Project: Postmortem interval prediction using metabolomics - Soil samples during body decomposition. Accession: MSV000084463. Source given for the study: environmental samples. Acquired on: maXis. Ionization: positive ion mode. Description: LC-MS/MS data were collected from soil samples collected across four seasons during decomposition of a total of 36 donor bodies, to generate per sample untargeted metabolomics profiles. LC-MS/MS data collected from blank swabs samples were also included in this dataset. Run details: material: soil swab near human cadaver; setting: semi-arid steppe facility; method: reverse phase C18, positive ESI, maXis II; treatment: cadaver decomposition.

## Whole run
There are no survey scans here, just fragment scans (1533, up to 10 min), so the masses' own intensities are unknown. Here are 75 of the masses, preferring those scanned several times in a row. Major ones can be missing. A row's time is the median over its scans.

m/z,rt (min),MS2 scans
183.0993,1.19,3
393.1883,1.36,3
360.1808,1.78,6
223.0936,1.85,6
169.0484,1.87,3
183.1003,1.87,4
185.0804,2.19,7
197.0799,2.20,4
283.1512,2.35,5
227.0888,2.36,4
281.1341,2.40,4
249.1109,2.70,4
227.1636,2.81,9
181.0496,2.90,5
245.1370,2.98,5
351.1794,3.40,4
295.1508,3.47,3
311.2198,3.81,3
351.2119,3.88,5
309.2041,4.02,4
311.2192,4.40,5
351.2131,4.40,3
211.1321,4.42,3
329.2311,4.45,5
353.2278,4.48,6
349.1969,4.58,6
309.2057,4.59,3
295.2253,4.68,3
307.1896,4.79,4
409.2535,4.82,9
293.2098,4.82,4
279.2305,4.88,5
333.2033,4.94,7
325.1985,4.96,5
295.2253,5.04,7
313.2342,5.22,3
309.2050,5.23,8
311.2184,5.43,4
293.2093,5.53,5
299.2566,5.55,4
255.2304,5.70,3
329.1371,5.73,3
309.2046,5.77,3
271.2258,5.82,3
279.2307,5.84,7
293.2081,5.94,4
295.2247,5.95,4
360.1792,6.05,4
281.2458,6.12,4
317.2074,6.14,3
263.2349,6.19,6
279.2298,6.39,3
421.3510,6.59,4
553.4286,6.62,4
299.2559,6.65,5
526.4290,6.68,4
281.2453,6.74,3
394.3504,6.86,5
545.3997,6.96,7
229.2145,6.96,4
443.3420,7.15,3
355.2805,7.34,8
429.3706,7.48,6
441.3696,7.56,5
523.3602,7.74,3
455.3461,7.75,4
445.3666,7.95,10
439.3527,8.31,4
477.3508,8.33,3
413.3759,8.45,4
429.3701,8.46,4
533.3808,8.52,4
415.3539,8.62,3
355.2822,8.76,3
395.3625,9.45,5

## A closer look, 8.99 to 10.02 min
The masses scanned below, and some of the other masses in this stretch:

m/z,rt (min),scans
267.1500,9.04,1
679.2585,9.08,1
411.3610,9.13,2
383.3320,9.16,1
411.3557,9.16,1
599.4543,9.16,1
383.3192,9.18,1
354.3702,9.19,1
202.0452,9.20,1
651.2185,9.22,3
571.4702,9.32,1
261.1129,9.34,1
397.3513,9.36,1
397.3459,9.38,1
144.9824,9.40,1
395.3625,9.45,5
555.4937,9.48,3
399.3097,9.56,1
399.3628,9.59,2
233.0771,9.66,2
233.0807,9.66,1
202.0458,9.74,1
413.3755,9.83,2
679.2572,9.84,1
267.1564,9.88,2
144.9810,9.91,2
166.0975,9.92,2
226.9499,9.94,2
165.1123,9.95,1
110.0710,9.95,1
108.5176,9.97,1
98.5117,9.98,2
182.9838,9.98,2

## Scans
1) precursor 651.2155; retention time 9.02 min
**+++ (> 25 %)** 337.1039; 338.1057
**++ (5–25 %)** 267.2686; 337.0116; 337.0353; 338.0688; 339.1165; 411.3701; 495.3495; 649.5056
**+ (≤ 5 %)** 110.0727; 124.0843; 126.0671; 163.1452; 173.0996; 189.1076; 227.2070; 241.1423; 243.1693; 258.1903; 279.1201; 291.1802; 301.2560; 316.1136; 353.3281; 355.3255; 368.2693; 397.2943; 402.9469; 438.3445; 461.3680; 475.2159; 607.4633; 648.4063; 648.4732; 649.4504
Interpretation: Ion formula probably C36H36NaO10+. A better scan would help confirm this. (p = 0.81).
Annotated peaks: 243.1693 C15H24NaO+

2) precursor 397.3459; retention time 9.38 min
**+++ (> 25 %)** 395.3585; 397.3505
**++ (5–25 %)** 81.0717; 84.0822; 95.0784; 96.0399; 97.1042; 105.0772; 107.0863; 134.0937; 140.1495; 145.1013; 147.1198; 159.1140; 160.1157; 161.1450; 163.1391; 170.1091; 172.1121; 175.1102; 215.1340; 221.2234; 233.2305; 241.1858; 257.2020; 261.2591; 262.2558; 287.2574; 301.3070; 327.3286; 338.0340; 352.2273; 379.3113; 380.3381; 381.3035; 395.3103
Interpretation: By mass alone: 107.0863 C8H11+, 84.0822 C5H10N+, 81.0717 C6H9+.

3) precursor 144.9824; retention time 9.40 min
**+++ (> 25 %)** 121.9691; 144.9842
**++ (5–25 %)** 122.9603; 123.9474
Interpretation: Composition C5H2N2NaS+; not identified further. A better scan would help confirm this. Much of the strong signal is not assigned to this ion.

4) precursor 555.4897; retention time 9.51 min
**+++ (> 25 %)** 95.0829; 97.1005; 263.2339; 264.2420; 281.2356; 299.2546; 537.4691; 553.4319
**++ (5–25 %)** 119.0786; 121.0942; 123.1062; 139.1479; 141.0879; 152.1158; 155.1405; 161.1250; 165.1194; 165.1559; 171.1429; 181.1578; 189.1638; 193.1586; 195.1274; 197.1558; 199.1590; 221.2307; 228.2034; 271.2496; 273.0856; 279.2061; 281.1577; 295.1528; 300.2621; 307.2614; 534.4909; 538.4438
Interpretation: Ion formula probably C34H67O5+. A better scan would help confirm this. Much of the strong signal is not assigned to this ion.

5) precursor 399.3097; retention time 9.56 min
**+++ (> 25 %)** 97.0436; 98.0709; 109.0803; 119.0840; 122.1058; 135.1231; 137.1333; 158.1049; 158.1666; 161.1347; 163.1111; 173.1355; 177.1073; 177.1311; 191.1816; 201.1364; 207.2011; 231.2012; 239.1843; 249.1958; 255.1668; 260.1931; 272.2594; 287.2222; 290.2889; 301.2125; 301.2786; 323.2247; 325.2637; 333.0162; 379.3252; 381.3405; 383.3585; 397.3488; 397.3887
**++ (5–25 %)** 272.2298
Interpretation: By mass alone: 158.1666 C8H20N3+, 137.1333 C10H17+.

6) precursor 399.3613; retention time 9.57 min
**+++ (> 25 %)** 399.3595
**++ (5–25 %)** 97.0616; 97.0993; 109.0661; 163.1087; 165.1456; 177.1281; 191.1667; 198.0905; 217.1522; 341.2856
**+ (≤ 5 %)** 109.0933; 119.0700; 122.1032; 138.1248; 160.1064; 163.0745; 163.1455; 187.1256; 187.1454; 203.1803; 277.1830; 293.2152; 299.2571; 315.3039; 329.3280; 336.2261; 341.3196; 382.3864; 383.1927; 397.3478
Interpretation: By mass alone: 160.1064 C6H14N3O2+, 119.0700 C5H11O3+, 97.0993 C7H13+.

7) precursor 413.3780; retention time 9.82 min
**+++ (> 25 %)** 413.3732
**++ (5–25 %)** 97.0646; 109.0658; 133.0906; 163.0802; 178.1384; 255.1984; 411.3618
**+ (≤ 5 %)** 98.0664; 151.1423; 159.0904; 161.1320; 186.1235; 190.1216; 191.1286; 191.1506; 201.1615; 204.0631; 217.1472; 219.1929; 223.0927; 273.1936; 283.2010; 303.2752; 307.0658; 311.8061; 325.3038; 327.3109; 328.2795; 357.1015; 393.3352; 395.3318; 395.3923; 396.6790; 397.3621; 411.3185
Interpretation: Ion formula probably C29H49O+. A better scan would help confirm this.

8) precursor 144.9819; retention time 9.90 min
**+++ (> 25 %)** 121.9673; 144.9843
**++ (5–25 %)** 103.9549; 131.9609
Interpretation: Likely inorganic or metal-containing ion. (p = 0.80)

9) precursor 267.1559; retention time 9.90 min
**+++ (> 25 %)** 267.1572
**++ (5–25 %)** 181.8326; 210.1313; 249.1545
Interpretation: Ion formula probably C15H23O4+. A better scan would help confirm this.

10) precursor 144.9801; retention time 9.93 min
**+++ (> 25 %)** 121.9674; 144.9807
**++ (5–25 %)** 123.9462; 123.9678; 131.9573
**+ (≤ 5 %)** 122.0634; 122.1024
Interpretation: Ion formula probably C2H7ClO3P+. A better scan would help confirm this. Much of the strong signal is not assigned to this ion.

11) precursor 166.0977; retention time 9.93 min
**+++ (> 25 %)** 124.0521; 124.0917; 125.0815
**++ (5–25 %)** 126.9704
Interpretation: Ion formula probably C8H12N3O+. A better scan would help confirm this.

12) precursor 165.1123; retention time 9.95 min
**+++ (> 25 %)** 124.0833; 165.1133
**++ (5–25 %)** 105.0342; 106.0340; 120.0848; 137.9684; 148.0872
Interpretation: Ion formula probably C8H13N4+. A better scan would help confirm this.

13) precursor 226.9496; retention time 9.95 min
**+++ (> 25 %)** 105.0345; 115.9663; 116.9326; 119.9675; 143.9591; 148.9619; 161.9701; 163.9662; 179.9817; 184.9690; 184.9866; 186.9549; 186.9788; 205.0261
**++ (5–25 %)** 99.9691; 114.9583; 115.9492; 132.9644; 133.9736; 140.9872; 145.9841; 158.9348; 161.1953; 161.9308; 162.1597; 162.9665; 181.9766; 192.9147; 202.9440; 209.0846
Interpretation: Likely salt cluster ion. A better scan would help confirm this. (p = 0.74)

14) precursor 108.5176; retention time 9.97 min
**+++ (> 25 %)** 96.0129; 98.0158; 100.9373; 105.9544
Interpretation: Likely inorganic or metal-containing ion. A better scan would help confirm this. (p = 0.70)

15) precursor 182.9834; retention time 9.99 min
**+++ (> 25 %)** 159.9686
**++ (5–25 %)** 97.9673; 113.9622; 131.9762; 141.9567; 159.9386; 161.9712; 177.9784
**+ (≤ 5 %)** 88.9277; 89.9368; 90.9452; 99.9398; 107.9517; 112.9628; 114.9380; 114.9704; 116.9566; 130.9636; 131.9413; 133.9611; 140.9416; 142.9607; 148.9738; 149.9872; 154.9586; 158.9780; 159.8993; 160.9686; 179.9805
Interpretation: Likely inorganic or metal-containing ion. (p = 0.80)

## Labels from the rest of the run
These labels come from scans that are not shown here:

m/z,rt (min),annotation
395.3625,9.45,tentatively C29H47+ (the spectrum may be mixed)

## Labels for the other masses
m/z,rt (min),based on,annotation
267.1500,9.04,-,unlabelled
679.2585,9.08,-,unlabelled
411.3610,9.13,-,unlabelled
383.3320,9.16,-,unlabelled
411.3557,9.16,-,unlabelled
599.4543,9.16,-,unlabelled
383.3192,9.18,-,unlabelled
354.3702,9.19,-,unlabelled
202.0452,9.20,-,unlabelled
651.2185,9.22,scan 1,tentatively C36H36NaO10+
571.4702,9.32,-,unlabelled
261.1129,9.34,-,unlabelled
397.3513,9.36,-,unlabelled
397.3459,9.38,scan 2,unlabelled
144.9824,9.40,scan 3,probably C5H2N2NaS+ (the spectrum may be mixed)
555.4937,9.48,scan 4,tentatively C34H67O5+ (the spectrum may be mixed)
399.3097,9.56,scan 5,unlabelled
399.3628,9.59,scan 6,unlabelled
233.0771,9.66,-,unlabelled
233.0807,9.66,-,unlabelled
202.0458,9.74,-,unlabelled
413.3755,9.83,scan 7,tentatively C29H49O+
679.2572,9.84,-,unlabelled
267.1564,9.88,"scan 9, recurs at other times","tentatively C15H23O4+ (perhaps background, or a peak's tail)"
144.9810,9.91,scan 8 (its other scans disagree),probably an inorganic or metal-containing ion
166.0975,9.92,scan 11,tentatively C8H12N3O+
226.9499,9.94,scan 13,probably a salt cluster ion
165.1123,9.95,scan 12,tentatively C8H13N4+
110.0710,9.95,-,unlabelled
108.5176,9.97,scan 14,probably an inorganic or metal-containing ion
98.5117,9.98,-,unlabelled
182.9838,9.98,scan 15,probably an inorganic or metal-containing ion